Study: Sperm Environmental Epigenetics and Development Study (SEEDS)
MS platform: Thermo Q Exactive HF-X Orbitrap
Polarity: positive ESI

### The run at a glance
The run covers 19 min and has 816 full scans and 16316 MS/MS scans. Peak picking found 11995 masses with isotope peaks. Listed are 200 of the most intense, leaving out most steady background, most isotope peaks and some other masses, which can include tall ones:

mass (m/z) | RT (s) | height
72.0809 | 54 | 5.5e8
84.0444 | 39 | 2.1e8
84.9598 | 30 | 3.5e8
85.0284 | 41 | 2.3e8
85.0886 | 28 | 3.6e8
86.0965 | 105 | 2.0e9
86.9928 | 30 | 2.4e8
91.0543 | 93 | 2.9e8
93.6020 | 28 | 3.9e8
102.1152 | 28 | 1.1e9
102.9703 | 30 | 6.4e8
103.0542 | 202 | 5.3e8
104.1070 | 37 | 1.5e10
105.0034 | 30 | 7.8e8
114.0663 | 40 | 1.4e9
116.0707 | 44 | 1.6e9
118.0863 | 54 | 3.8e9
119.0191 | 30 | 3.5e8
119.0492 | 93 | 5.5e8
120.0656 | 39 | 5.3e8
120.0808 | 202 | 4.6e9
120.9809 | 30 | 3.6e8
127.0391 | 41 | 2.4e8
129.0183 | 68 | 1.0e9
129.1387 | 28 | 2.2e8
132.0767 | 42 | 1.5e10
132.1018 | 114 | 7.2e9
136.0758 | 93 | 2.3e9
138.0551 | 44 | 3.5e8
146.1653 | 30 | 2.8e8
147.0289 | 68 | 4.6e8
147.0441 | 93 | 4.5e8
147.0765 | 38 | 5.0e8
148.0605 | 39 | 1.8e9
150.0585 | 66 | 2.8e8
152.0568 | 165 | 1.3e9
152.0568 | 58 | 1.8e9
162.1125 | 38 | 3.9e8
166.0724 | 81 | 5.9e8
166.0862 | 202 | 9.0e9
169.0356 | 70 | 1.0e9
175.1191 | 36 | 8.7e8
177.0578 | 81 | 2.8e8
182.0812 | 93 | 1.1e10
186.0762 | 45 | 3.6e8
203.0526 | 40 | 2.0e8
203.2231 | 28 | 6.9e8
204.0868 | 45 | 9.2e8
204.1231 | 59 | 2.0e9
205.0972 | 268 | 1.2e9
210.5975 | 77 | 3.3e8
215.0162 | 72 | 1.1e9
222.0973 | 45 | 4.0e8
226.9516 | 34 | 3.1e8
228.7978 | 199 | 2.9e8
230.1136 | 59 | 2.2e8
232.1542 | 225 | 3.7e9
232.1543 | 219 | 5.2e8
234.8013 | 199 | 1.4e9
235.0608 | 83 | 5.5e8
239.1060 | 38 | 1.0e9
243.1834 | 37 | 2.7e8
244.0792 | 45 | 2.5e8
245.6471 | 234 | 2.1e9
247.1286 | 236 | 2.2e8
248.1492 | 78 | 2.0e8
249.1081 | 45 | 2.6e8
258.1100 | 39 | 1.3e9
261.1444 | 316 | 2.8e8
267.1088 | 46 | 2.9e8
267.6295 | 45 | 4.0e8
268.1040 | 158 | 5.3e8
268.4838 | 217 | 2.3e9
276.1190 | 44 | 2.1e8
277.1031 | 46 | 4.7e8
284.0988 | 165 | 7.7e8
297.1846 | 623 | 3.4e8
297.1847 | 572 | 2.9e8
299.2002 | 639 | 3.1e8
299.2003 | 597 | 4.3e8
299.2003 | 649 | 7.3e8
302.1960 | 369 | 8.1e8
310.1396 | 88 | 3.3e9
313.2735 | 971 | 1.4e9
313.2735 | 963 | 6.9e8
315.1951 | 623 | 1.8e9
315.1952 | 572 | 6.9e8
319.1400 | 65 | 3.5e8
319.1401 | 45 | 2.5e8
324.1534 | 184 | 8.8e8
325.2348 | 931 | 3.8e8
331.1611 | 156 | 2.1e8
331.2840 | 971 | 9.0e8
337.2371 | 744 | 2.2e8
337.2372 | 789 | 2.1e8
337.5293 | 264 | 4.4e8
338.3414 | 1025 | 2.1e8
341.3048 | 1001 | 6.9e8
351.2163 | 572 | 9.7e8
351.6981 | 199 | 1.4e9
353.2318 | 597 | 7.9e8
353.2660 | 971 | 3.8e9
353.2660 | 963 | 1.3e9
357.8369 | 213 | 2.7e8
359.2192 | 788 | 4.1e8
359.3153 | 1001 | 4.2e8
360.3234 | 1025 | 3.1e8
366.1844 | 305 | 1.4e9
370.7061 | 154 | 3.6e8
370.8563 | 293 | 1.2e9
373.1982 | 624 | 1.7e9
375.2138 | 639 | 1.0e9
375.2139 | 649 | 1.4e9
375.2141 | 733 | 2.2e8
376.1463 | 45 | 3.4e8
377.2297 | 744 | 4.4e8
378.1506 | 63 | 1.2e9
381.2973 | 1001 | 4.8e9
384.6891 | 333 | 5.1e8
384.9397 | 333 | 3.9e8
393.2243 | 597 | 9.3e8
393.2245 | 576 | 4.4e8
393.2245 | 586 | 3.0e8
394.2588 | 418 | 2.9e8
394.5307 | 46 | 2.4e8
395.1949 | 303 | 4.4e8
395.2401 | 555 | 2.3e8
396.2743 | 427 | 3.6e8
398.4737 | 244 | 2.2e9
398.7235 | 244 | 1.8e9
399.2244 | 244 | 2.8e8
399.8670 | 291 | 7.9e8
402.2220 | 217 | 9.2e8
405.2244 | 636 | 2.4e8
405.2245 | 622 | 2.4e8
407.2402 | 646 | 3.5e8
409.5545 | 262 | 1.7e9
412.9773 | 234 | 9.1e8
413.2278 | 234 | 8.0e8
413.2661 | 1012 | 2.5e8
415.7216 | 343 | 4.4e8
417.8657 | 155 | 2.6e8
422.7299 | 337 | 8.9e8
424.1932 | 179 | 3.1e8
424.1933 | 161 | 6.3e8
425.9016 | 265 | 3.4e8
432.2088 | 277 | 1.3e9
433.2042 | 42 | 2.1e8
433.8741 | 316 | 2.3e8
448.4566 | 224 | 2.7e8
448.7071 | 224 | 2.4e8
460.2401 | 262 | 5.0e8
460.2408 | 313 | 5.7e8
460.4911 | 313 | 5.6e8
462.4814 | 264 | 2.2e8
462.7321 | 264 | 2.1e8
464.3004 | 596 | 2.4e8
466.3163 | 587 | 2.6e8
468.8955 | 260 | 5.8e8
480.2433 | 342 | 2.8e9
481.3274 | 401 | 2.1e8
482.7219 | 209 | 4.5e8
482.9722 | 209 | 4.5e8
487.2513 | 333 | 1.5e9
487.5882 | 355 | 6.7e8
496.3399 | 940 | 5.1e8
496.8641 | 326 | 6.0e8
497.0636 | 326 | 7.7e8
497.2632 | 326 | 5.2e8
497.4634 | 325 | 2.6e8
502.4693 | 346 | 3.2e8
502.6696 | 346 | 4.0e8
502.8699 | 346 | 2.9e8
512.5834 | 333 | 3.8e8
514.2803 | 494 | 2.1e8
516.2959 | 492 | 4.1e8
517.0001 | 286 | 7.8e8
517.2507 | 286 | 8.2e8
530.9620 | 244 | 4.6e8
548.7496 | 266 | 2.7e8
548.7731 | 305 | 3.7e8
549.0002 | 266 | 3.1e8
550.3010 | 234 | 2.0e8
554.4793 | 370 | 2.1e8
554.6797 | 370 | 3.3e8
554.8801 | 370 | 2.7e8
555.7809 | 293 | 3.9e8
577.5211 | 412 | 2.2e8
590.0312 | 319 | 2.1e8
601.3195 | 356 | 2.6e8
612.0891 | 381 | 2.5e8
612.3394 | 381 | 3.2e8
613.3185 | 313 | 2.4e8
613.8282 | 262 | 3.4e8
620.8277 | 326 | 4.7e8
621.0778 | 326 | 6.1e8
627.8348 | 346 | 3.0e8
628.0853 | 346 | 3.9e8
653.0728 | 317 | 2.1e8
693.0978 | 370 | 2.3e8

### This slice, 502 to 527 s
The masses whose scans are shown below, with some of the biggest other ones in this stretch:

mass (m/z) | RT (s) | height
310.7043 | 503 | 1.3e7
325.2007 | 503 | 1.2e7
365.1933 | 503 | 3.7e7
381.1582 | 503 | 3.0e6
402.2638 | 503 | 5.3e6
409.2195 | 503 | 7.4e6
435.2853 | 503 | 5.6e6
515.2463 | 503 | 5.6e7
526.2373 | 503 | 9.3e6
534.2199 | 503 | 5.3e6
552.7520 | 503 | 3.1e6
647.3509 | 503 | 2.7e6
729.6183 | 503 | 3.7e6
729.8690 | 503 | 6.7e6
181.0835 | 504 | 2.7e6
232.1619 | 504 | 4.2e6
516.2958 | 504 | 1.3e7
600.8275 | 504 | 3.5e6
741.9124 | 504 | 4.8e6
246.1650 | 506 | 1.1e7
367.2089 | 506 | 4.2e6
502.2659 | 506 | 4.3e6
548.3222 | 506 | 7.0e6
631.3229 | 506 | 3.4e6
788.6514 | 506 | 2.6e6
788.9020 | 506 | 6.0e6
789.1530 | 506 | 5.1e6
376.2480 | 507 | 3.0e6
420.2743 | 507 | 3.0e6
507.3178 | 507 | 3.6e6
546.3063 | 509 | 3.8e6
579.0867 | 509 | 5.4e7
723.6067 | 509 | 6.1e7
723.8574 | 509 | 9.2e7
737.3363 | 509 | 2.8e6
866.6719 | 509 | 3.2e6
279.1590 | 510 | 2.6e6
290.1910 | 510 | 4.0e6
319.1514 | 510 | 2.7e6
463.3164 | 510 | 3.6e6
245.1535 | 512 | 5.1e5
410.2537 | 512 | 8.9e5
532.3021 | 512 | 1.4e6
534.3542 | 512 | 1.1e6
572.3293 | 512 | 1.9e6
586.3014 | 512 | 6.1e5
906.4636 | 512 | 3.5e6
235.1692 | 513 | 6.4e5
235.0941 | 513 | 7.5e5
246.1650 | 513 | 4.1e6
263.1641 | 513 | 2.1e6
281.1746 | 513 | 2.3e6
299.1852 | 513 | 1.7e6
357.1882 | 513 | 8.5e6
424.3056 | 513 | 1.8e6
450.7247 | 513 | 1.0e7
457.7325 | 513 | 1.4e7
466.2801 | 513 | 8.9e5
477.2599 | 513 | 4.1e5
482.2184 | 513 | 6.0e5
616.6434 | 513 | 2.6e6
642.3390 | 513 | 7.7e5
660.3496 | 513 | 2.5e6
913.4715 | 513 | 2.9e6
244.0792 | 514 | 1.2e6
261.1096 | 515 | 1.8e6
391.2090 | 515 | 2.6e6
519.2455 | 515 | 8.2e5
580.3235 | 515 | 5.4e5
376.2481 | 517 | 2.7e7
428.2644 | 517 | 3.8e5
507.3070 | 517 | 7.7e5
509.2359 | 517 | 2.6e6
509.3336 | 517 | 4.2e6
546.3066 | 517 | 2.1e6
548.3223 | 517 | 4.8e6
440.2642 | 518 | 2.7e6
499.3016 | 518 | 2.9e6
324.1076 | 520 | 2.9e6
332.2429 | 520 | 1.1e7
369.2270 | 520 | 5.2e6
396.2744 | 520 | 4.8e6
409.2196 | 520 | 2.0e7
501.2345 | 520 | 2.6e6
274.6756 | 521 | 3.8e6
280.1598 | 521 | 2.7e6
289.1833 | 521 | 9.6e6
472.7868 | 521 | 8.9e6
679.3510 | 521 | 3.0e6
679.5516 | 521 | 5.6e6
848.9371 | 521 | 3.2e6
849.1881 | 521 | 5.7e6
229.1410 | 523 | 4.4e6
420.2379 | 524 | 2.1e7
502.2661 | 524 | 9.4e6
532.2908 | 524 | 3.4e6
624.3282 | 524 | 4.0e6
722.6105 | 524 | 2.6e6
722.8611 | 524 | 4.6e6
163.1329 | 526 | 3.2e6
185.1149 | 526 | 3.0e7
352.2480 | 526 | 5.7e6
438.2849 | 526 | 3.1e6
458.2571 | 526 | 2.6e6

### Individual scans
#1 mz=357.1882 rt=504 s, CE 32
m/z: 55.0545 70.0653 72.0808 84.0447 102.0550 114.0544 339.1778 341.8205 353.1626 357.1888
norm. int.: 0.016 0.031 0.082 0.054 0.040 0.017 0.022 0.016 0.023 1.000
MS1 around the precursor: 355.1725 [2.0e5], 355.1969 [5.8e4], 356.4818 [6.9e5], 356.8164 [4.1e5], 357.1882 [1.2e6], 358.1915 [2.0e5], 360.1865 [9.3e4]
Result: Mass differences fit H2O to 339.1778. By mass alone: 102.0550 C4H8NO2+, 84.0447 C4H6NO+, 72.0808 C4H10N+, 70.0653 C4H8N+, 55.0545 C4H7+.

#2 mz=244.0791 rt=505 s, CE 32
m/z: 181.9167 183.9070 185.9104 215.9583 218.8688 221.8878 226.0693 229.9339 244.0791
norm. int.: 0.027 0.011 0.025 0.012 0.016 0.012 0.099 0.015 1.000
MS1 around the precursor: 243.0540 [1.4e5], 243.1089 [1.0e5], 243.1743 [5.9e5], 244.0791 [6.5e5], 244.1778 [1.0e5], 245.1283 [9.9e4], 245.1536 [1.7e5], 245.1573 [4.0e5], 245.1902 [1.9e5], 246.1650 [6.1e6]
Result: Likely formula C8H15NO6 ([M+Na]+, ion C8H15NNaO6+).

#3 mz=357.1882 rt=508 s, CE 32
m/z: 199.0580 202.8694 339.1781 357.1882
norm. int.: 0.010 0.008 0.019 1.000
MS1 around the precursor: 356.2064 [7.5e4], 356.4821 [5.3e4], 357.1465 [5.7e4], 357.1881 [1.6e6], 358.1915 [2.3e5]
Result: Tentative composition C16H30NaO7+.
Peak formulas, by exact mass: 199.0580: C7H12NaO5+ loss of C9H18O2 | 339.1781: C16H28NaO6+ loss of H2O | 357.1882: precursor

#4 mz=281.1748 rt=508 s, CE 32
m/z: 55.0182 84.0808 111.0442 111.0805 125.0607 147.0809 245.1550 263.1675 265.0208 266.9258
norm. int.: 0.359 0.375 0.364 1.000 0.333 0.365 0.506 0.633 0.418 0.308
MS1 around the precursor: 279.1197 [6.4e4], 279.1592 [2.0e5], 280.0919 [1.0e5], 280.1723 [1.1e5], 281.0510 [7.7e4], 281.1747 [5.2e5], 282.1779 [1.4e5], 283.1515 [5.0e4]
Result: By mass alone: 111.0805 C7H11O+, 111.0442 C6H7O2+, 84.0808 C5H10N+, 55.0182 C3H3O+.

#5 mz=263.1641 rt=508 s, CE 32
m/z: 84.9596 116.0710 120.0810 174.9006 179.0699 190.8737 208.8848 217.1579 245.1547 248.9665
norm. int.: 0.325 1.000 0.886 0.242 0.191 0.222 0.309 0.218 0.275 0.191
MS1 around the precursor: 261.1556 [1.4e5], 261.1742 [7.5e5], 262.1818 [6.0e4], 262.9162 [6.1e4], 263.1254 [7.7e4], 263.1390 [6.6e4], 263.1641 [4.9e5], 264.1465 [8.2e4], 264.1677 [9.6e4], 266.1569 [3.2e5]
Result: Mass differences fit H2O to 245.1547, CH2O2 to 217.1579.

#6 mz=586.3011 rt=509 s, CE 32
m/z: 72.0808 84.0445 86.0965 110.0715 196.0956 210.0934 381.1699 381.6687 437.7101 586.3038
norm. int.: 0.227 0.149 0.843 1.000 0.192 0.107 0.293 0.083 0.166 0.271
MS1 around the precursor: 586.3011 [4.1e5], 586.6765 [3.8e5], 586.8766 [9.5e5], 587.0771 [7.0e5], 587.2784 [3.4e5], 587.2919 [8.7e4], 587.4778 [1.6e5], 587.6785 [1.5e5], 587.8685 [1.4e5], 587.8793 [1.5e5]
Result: By mass alone: 110.0715 C5H8N3+, 86.0965 C5H12N+, 84.0445 C4H6NO+, 72.0808 C4H10N+. The spectrum may be mixed.

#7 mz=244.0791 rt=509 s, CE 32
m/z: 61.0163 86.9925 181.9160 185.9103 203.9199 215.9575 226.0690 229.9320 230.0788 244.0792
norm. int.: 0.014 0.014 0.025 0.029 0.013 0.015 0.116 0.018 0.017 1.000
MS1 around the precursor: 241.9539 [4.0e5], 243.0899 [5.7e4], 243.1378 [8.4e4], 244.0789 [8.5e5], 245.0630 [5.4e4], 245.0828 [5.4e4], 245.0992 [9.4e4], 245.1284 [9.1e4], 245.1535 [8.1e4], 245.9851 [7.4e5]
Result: Likely formula C8H15NO6 ([M+Na]+, ion C8H15NNaO6+). Class: Organooxygen compounds.
Peak formulas, by exact mass: 226.0690: C8H13NNaO5+ loss of H2O | 244.0792: precursor

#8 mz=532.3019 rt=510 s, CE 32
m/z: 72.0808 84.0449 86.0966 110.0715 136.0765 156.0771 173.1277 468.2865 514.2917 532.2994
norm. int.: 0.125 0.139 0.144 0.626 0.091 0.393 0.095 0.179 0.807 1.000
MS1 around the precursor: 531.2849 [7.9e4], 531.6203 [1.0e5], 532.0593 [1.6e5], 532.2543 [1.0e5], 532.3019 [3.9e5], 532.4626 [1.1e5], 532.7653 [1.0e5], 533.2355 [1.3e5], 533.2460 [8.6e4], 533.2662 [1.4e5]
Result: Likely formula C28H41N3O7 ([M+H]+, ion C28H42N3O7+). The spectrum may be mixed.
Ranked candidates for C28H41N3O7 [M+H]+: CCC=CCC(O)C=CC1OC(C(O)CC=CCC=CCCC(=O)NC(Cc2cnc[nH]2)C(=O)O)CC1O (in silico), p=13% | none of these, p=87%
Peak formulas, by exact mass: 72.0808: C4H10N+ | 84.0449: C4H6NO+ | 86.0966: C5H12N+ | 110.0715: C5H8N3+ | 136.0765: C8H10NO+ | 156.0771: C6H10N3O2+ | 173.1277: C8H17N2O2+ | 468.2865: C27H38N3O4+ loss of CH2O2 + H2O | 514.2917: C28H40N3O6+ loss of H2O | 532.2994: precursor

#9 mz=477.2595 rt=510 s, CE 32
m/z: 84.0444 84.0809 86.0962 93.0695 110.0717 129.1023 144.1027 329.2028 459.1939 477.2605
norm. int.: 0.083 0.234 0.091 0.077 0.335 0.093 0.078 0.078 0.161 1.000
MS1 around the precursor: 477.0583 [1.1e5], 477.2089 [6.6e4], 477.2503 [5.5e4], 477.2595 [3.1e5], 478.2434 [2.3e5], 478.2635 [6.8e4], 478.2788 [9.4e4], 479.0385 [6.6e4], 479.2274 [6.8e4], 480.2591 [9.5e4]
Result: By mass alone: 129.1023 C6H13N2O+, 110.0717 C5H8N3+, 93.0695 C7H9+, 86.0962 C5H12N+, 84.0809 C5H10N+, 84.0444 C4H6NO+.

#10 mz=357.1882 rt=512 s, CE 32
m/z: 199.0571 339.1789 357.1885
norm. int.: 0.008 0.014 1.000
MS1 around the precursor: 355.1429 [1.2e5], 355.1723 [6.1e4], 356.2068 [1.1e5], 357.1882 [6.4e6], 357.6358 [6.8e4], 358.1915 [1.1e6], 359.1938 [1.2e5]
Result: Tentative composition C16H30NaO7+. This scan alone may not settle the call.
Peak formulas, by exact mass: 199.0571: C7H12NaO5+ loss of C9H18O2 | 339.1789: C16H28NaO6+ loss of H2O | 357.1885: precursor

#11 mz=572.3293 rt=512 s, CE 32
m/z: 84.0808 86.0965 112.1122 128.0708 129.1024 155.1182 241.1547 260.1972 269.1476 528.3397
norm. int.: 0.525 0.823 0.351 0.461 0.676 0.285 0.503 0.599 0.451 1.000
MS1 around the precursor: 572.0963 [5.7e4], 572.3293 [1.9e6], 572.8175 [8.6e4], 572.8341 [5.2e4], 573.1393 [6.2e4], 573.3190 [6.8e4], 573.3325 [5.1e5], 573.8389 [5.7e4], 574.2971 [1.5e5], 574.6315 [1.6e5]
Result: Candidate ion formulas, none certain: C26H46N5O9+ 0.85. If right, neutral C26H45N5O9, [M+H]+. If C26H46N5O9+: assigned ions: 528.3397 C25H46N5O7+, 260.1972 C12H26N3O3+, 241.1547 C12H21N2O3+, 155.1182 C8H15N2O+, 129.1024 C6H13N2O+, 128.0708 C6H10NO2+, 112.1122 C7H14N+, 86.0965 C5H12N+, 84.0808 C5H10N+. Mass differences fit CO2 to 528.3397.

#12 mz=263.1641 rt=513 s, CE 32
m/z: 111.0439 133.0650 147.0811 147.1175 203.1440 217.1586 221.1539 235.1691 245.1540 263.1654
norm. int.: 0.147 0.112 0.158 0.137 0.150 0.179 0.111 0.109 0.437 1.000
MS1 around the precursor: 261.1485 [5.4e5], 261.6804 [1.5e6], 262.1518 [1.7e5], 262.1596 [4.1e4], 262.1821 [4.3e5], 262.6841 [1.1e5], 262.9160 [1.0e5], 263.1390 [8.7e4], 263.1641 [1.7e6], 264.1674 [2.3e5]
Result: Formula only (level 4): ion C16H23O3+; adduct uncertain.
Peak formulas, by exact mass: 111.0439: C6H7O2+ loss of C10H16O | 133.0650: C9H9O+ loss of C7H14O2 | 147.0811: C10H11O+ loss of C6H12O2 | 147.1175: C11H15+ loss of C5H8O3 | 203.1440: C14H19O+ loss of C2H4O2 | 217.1586: C15H21O+ loss of CH2O2 | 221.1539: C14H21O2+ loss of C2H2O | 235.1691: C15H23O2+ loss of CO | 245.1540: C16H21O2+ loss of H2O | 263.1654: precursor

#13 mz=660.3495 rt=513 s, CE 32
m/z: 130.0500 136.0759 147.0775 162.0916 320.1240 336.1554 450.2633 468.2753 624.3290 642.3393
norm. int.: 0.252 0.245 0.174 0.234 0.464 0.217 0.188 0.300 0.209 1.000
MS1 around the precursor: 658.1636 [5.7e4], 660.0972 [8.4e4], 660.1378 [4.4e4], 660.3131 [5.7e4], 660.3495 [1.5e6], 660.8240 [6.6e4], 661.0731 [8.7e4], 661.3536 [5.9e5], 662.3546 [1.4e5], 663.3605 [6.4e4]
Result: Candidate ion formulas, none certain: C40H48F2NO5+ 0.49; C34H50N3O10+ 0.30. Mass differences fit H2O to 642.3393, 2 H2O to 624.3290. By mass alone: 136.0759 C8H10NO+, 130.0500 C5H8NO3+.

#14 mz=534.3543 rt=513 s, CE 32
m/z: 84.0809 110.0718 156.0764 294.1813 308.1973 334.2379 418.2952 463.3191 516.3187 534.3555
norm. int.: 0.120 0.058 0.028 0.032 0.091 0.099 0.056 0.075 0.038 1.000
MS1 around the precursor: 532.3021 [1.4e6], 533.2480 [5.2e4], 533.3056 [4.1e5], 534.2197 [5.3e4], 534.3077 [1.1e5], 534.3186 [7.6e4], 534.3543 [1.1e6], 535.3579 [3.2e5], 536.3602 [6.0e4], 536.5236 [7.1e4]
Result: Candidate ion formulas, none certain: C29H48N3O6+ 0.42. By mass alone: 156.0764 C6H10N3O2+, 84.0809 C5H10N+.

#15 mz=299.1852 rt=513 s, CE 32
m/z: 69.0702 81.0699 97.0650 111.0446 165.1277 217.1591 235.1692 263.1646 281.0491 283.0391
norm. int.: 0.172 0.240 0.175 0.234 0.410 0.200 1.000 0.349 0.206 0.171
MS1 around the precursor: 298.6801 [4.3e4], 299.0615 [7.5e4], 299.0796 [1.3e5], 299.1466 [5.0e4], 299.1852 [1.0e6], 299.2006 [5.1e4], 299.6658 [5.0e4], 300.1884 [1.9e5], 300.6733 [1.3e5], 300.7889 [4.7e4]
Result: Composition C16H27O5+; not identified further.
Peak formulas, by exact mass: 69.0702: C5H9+ | 81.0699: C6H9+ | 97.0650: C6H9O+ | 111.0446: C6H7O2+ loss of C10H20O3 | 165.1277: C11H17O+ loss of C5H10O4 | 217.1591: C15H21O+ | 235.1692: C15H23O2+ loss of CH2O2 + H2O | 263.1646: C16H23O3+ loss of 2 H2O

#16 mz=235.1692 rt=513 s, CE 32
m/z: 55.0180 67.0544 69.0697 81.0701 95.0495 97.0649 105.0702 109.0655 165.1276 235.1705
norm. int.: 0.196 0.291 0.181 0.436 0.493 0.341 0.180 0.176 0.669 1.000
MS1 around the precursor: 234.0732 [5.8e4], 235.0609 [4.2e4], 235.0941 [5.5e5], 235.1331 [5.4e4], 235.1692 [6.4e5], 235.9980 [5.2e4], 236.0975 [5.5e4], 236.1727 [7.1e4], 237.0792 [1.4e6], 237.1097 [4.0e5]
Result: Composition C15H23O2+; not identified further.
Peak formulas, by exact mass: 55.0180: C3H3O+ loss of C12H20O | 67.0544: C5H7+ loss of C10H16O2 | 69.0697: C5H9+ loss of C10H14O2 | 81.0701: C6H9+ loss of C9H14O2 | 95.0495: C6H7O+ loss of C9H16O | 97.0649: C6H9O+ loss of C9H14O | 105.0702: C8H9+ loss of C7H14O2 | 109.0655: C7H9O+ loss of C8H14O | 165.1276: C11H17O+ loss of C4H6O | 235.1705: precursor

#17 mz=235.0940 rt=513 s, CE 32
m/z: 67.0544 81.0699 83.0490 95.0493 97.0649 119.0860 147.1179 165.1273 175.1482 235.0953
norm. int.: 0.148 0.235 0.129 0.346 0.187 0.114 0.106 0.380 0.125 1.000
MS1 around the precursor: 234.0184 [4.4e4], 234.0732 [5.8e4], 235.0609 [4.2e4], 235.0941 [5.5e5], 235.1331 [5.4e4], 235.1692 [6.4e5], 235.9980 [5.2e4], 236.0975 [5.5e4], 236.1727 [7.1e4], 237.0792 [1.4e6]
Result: By mass alone: 119.0860 C9H11+, 97.0649 C6H9O+, 95.0493 C6H7O+, 83.0490 C5H7O+, 81.0699 C6H9+, 67.0544 C5H7+. The spectrum may be mixed.

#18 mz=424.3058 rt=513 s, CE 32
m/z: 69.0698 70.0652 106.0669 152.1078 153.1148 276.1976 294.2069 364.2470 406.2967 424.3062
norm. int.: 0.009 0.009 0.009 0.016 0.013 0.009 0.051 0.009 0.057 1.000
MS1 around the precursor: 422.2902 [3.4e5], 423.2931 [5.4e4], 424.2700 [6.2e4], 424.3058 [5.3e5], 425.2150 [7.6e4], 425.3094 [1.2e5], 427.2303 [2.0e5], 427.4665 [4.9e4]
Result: Tentative composition C24H42NO5+.
Peak formulas, by exact mass: 69.0698: C5H9+ | 70.0652: C4H8N+ | 152.1078: C9H14NO+ | 294.2069: C17H28NO3+ loss of C7H14O2 | 406.2967: C24H40NO4+ loss of H2O | 424.3062: precursor

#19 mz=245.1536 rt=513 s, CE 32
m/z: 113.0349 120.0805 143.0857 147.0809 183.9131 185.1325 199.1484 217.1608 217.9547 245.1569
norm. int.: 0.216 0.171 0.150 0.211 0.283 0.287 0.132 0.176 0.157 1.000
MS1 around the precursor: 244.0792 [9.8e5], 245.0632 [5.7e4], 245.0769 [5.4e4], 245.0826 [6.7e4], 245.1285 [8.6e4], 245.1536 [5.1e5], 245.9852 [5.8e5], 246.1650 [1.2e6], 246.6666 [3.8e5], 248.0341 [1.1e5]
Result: Appears at about the same time as scan 12, whose fragments include this mass, so it may be a piece formed before the scan. Without that clue: Mass differences fit CH2O2 to 199.1484, C2H4O2 to 185.1325. By mass alone: 143.0857 C11H11+.

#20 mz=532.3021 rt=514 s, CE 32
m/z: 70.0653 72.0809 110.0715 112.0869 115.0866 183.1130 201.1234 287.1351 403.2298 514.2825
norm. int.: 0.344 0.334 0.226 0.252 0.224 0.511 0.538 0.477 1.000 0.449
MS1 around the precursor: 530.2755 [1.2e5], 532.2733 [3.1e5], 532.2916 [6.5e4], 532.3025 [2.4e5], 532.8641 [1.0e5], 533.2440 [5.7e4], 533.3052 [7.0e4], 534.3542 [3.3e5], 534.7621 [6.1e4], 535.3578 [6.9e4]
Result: Likely formula C28H41N3O7 ([M+H]+, ion C28H42N3O7+). This scan alone may not settle the call. The spectrum may be mixed.
Ranked candidates for C28H41N3O7 [M+H]+: CCC=CCC(O)C=CC1OC(C(O)CC=CCC=CCCC(=O)NC(Cc2cnc[nH]2)C(=O)O)CC1O (in silico), p=11% | none of these, p=89%
Peak formulas, by exact mass: 70.0653: C4H8N+ | 72.0809: C4H10N+ | 110.0715: C5H8N3+ | 112.0869: C5H10N3+ | 115.0866: C5H11N2O+ | 183.1130: C9H15N2O2+ | 201.1234: C9H17N2O3+

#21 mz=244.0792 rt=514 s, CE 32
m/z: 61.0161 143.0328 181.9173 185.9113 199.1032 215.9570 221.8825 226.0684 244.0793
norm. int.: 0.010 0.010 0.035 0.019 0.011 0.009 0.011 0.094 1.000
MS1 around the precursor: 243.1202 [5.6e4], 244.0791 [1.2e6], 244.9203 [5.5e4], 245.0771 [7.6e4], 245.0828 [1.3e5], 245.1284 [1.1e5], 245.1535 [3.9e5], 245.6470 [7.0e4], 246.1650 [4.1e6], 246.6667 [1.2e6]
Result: Likely formula C8H15NO6 ([M+Na]+, ion C8H15NNaO6+). Class: Organooxygen compounds.
Peak formulas, by exact mass: 226.0684: C8H13NNaO5+ loss of H2O | 244.0793: precursor

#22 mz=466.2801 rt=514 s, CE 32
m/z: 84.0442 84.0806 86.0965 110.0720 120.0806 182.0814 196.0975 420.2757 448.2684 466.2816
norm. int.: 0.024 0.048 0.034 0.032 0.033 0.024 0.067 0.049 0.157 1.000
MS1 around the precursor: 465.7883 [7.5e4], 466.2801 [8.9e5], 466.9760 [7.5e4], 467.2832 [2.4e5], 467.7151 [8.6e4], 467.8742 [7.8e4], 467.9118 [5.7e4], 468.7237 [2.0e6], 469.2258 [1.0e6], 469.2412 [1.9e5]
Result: Tentative composition C25H40NO7+.
Peak formulas, by exact mass: 84.0442: C4H6NO+ | 84.0806: C5H10N+ | 86.0965: C5H12N+ | 120.0806: C8H10N+ | 182.0814: C9H12NO3+ | 196.0975: C10H14NO3+ | 420.2757: C24H38NO5+ loss of CH2O2 | 448.2684: C25H38NO6+ loss of H2O | 466.2816: precursor

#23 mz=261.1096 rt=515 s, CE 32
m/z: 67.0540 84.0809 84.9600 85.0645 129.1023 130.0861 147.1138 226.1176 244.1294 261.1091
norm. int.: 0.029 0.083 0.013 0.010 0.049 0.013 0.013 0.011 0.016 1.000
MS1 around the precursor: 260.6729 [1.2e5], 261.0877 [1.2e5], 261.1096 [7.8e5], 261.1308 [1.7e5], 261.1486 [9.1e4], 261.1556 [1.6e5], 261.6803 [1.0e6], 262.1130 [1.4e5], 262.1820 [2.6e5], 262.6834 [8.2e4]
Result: Candidate ion formulas, none certain: C11H13N6O2+ 0.58. If C11H13N6O2+: fragment formulas: 85.0645 C5H9O+, 84.0809 C5H10N+, 67.0540 C5H7+. The spectrum may be mixed.

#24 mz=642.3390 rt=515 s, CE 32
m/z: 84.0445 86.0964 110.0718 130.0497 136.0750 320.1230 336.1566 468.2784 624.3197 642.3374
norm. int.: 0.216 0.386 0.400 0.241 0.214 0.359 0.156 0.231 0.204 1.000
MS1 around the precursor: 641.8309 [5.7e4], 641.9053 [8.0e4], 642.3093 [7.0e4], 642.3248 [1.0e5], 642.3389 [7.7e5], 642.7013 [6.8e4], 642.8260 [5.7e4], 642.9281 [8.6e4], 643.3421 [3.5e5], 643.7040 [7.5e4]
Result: By mass alone: 130.0497 C5H8NO3+, 110.0718 C5H8N3+, 86.0964 C5H12N+, 84.0445 C4H6NO+.

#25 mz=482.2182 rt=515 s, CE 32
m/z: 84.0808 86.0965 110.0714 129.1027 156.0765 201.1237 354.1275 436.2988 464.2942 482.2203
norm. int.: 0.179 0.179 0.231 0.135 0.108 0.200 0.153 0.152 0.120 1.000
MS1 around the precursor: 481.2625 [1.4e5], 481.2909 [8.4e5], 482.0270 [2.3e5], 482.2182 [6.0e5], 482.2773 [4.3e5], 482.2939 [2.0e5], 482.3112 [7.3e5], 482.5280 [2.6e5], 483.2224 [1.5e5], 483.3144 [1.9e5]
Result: Tentative composition C22H37NNaO7S+. Another ion of the same compound would help confirm this. The spectrum may be mixed.
Peak formulas, by exact mass: 84.0808: C5H10N+ | 86.0965: C5H12N+ | 482.2203: precursor

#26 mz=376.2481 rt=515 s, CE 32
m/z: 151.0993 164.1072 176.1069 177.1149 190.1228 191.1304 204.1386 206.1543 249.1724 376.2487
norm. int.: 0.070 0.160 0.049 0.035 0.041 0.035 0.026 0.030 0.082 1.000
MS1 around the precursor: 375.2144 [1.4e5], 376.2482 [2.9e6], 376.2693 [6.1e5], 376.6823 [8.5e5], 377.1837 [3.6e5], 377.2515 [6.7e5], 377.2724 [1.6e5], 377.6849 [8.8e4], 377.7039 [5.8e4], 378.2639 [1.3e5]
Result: Composition C22H34NO4+; not identified further.
Peak formulas, by exact mass: 151.0993: C9H13NO+• | 164.1072: C10H14NO+ | 176.1069: C11H14NO+ | 190.1228: C12H16NO+ loss of C10H18O3 | 191.1304: C12H17NO+• | 204.1386: C13H18NO+ loss of C9H16O3 | 206.1543: C13H20NO+ loss of C9H14O3 | 249.1724: C15H23NO2+• | 376.2487: precursor

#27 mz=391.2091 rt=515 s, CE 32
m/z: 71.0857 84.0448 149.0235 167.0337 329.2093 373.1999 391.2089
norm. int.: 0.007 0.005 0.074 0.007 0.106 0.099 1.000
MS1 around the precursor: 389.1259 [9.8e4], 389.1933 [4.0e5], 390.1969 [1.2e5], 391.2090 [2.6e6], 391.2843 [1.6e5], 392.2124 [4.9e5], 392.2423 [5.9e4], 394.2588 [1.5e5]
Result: Likely formula C20H32O6 ([M+Na]+, ion C20H32NaO6+).
Peak formulas, by exact mass: 71.0857: C5H11+ | 149.0235: C8H5O3+ | 167.0337: C8H7O4+ | 329.2093: C19H30NaO3+ loss of CH2O3 | 373.1999: C20H30NaO5+ loss of H2O | 391.2089: precursor

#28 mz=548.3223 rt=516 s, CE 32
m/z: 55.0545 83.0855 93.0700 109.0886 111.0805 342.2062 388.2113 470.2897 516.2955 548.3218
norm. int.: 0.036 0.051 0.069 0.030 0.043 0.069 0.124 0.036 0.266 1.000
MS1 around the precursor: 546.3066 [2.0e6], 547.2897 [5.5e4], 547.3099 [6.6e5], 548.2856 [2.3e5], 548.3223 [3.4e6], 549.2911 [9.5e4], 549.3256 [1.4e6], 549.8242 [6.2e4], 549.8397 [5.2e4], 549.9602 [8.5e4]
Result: Likely formula C30H45NO8 ([M+H]+, ion C30H46NO8+).
Peak formulas, by exact mass: 55.0545: C4H7+ | 83.0855: C6H11+ | 93.0700: C7H9+ | 111.0805: C7H11O+ | 342.2062: C21H28NO3+ | 388.2113: C22H30NO5+ loss of C8H16O3 | 470.2897: C28H40NO5+ loss of C2H6O3 | 516.2955: C29H42NO7+ loss of CH4O | 548.3218: precursor

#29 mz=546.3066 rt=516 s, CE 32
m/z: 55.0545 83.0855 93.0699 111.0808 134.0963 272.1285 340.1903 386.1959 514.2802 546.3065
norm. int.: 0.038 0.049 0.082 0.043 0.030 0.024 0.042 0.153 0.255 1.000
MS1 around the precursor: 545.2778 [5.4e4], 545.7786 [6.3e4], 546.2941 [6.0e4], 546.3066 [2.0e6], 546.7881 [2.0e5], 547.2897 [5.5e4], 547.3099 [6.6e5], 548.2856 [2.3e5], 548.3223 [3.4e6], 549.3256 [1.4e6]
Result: Formula only (level 4): C30H43NO8, [M+H]+.
Peak formulas, by exact mass: 55.0545: C4H7+ | 83.0855: C6H11+ | 93.0699: C7H9+ | 111.0808: C7H11O+ | 134.0963: C9H12N+ | 272.1285: C16H18NO3+ | 340.1903: C21H26NO3+ | 386.1959: C22H28NO5+ loss of C8H16O3 | 514.2802: C29H40NO7+ loss of CH4O | 546.3065: precursor

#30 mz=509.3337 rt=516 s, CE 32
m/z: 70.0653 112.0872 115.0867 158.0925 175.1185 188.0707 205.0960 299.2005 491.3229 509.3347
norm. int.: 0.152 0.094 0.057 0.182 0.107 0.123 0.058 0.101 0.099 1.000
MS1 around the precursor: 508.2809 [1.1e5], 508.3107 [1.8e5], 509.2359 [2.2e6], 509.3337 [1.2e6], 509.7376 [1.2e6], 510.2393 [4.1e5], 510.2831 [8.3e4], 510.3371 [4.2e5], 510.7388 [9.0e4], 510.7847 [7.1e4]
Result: Likely formula C26H44N4O6 ([M+H]+, ion C26H45N4O6+). The spectrum may be mixed.
Peak formulas, by exact mass: 70.0653: C4H8N+ | 112.0872: C5H10N3+ | 115.0867: C5H11N2O+ | 158.0925: C6H12N3O2+ | 175.1185: C6H15N4O2+ | 188.0707: C11H10NO2+ | 299.2005: C20H27O2+ | 491.3229: C26H43N4O5+ loss of H2O | 509.3347: precursor

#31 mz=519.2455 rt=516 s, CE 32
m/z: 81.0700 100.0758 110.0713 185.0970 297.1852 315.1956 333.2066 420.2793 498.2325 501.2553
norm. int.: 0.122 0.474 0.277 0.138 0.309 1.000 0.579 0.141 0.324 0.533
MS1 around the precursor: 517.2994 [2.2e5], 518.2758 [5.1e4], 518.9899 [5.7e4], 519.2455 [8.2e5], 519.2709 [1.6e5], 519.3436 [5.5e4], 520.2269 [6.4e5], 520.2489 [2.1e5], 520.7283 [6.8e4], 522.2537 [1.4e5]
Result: By mass alone: 110.0713 C5H8N3+, 100.0758 C5H10NO+, 81.0700 C6H9+.

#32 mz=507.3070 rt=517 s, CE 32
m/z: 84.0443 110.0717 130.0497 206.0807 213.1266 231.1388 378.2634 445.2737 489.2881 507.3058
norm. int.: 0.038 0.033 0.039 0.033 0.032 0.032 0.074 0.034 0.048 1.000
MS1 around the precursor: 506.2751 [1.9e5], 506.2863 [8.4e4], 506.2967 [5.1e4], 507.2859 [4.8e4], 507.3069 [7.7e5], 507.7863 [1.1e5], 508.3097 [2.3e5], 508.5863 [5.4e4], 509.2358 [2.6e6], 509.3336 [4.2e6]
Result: Tentative composition C27H43N2O7+.
Peak formulas, by exact mass: 84.0443: C4H6NO+ | 130.0497: C5H8NO3+ | 206.0807: C11H12NO3+ | 213.1266: C15H17O+ | 231.1388: C15H19O2+ | 378.2634: C22H36NO4+ loss of C5H7NO3 | 507.3058: precursor

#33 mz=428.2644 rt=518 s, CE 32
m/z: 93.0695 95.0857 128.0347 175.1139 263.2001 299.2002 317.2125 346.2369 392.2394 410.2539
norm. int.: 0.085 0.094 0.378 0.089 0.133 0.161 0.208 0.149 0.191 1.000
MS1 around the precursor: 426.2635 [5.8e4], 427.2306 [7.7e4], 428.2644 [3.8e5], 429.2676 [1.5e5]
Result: Composition C22H38NO7+; not identified further.
Peak formulas, by exact mass: 93.0695: C7H9+ | 95.0857: C7H11+ | 128.0347: C5H6NO3+ | 263.2001: C17H27O2+ loss of C5H11NO5 | 299.2002: C20H27O2+ | 317.2125: C20H29O3+ | 346.2369: C21H32NO3+ | 410.2539: C22H36NO6+ loss of H2O

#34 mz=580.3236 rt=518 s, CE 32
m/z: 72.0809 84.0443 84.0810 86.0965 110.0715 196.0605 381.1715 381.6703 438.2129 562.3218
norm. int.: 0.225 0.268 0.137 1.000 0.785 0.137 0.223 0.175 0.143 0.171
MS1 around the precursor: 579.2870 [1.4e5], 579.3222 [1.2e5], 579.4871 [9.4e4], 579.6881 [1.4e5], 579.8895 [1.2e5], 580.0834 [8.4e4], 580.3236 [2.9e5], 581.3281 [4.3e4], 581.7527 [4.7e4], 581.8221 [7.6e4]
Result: Candidate ion formulas, none certain: C29H46N3O9+ 0.18. By mass alone: 110.0715 C5H8N3+, 86.0965 C5H12N+, 84.0810 C5H10N+, 84.0443 C4H6NO+, 72.0809 C4H10N+. The spectrum may be mixed.

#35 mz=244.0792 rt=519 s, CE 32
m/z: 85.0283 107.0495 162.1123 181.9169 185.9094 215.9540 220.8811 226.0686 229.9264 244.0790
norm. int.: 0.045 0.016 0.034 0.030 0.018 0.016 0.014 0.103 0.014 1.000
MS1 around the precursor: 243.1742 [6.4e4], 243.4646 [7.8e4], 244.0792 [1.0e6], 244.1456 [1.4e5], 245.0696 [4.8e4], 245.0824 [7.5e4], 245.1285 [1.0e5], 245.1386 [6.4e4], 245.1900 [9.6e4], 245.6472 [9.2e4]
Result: Tentative composition C8H15NNaO6+.
Ranked candidates for C8H15NO6 [M+Na]+: N-acetylglucosamine, CC(=O)NC1C(O)OC(CO)C(O)C1O, p=11% | CNC(=O)C1OC(CO)C(O)C(O)C1O, p=3% | none of these, p=86%
Peak formulas, by exact mass: 85.0283: C4H5O2+ loss of C4H10NNaO4 | 107.0495: C7H7O+ | 226.0686: C8H13NNaO5+ loss of H2O | 244.0790: precursor

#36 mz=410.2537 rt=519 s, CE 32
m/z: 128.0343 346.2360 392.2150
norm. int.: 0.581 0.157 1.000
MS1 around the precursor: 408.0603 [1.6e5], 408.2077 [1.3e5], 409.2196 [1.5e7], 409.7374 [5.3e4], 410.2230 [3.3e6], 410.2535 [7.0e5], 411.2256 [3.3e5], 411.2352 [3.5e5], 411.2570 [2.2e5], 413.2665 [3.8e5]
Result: Composition C22H36NO6+; not identified further. This scan alone may not settle the call. The spectrum may be mixed.

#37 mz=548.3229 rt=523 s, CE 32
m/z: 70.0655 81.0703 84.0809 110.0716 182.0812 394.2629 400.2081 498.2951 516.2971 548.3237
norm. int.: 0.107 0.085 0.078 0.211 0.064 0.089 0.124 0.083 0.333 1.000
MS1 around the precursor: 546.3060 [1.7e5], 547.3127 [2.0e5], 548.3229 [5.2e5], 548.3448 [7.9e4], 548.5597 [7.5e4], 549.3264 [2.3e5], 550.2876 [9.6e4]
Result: Tentative composition C30H46NO8+. This scan alone may not settle the call.
Peak formulas, by exact mass: 70.0655: C4H8N+ | 81.0703: C6H9+ | 84.0809: C5H10N+ | 182.0812: C9H12NO3+ | 400.2081: C20H32O8+• | 516.2971: C29H42NO7+ loss of CH4O | 548.3237: precursor

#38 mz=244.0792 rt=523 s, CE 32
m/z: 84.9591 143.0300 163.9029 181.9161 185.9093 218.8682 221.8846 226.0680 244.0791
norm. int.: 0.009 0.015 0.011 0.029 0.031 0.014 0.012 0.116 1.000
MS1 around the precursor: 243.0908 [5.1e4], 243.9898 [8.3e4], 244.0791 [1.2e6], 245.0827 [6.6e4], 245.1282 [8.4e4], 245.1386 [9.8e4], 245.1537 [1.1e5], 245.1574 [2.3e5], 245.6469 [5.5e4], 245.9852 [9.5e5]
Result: Likely formula C8H15NO6 ([M+Na]+, ion C8H15NNaO6+). Class: Organooxygen compounds.
Peak formulas, by exact mass: 226.0680: C8H13NNaO5+ loss of H2O | 244.0791: precursor

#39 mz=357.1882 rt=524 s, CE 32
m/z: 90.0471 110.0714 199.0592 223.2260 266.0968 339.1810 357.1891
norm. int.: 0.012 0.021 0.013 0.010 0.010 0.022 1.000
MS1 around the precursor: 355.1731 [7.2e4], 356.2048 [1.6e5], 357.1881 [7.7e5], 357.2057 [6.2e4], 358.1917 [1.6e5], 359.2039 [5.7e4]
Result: Tentative composition C16H30NaO7+. Another ion of the same compound would help confirm this.

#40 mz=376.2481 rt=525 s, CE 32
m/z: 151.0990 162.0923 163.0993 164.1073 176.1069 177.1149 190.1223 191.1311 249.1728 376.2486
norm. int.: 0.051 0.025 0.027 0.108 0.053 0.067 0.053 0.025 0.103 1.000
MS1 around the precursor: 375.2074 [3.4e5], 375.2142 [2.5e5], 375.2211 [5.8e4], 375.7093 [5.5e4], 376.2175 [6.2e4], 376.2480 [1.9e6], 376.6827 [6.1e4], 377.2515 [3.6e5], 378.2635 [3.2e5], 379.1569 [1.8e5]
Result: Composition C22H34NO4+; not identified further.
Peak formulas, by exact mass: 151.0990: C9H13NO+• | 162.0923: C10H12NO+ | 163.0993: C10H13NO+• | 164.1073: C10H14NO+ | 176.1069: C11H14NO+ | 190.1223: C12H16NO+ loss of C10H18O3 | 191.1311: C12H17NO+• | 249.1728: C15H23NO2+• | 376.2486: precursor

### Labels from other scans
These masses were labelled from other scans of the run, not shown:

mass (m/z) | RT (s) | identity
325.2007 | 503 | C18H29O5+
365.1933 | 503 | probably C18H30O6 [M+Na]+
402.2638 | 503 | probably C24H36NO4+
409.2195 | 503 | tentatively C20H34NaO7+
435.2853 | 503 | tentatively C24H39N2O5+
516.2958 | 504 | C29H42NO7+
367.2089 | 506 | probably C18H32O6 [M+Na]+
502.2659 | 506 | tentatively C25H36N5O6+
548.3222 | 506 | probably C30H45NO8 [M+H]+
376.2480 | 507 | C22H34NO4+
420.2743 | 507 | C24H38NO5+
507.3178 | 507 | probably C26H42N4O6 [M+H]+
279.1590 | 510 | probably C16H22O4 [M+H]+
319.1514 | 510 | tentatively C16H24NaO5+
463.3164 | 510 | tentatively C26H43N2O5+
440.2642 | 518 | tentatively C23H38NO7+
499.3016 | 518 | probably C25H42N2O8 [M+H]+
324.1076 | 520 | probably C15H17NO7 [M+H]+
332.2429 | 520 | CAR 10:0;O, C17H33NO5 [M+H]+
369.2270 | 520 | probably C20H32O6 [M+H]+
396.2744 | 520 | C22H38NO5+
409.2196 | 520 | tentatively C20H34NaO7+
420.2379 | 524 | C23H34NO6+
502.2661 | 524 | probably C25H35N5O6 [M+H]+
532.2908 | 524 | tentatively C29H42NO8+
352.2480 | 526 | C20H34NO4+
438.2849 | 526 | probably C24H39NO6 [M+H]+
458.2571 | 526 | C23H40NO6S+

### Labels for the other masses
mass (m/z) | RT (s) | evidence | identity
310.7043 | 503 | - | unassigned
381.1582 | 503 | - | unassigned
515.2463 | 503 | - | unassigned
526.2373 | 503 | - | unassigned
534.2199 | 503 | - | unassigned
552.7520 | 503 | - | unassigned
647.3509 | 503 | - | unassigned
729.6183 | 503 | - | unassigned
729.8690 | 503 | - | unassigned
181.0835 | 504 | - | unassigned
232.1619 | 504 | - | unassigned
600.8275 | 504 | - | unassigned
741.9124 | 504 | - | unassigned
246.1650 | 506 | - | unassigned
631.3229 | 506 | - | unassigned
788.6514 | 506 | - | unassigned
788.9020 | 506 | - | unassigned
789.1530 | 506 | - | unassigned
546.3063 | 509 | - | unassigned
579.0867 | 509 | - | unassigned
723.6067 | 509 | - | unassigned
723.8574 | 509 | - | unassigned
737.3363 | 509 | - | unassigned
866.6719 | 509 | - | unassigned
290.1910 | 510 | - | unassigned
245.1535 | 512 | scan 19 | unassigned
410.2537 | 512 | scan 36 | probably C22H36NO6+ (the spectrum may be mixed)
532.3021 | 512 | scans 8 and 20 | probably C28H41N3O7 [M+H]+ (the spectrum may be mixed)
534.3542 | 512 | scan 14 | unassigned
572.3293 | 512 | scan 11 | unassigned
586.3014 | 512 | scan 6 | unassigned
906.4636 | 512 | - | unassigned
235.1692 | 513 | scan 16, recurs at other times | C15H23O2+ (perhaps background, or a peak's tail)
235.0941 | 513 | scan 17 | unassigned
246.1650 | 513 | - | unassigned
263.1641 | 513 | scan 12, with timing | probably [M+H-2H2O]+ of the molecule that gives 299.1852 (C16H26O5)
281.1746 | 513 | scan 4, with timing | probably [M+H-H2O]+ of the molecule that gives 299.1852 (C16H26O5)
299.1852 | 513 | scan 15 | C16H27O5+, which with 281.1746 and 263.1641 fits [M+H]+ of C16H26O5
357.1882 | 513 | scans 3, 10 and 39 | tentatively C16H30NaO7+
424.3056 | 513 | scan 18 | tentatively C24H42NO5+
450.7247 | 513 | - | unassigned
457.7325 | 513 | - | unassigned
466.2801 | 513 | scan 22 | tentatively C25H40NO7+
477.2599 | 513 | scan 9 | unassigned
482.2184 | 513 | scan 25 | tentatively C22H37NNaO7S+ (the spectrum may be mixed)
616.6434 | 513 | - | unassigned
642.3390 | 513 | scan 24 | unassigned
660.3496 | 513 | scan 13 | unassigned
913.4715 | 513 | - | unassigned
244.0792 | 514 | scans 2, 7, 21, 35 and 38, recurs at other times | probably C8H15NO6 [M+Na]+ (perhaps background, or a peak's tail)
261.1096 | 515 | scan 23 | unassigned
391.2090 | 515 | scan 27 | probably C20H32O6 [M+Na]+
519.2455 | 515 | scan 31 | unassigned
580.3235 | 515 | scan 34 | unassigned
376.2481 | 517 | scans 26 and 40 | C22H34NO4+
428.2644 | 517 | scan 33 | C22H38NO7+
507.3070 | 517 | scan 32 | tentatively C27H43N2O7+
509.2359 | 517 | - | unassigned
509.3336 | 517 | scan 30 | probably C26H44N4O6 [M+H]+ (the spectrum may be mixed)
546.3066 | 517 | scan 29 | probably C30H43NO8 [M+H]+
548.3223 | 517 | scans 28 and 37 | probably C30H45NO8 [M+H]+
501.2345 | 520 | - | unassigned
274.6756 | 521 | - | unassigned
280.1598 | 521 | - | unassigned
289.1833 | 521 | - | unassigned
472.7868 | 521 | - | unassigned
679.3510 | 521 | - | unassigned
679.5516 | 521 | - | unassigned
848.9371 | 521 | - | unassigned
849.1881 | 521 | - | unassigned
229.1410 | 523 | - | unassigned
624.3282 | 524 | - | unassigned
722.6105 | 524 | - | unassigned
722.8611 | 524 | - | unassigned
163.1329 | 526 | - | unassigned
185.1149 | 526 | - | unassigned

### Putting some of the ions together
- At 513 s, 3 masses probably come from one molecule, C16H26O5: 299.1852 [M+H]+, 281.1746 [M+H-H2O]+ and 263.1641 [M+H-2H2O]+.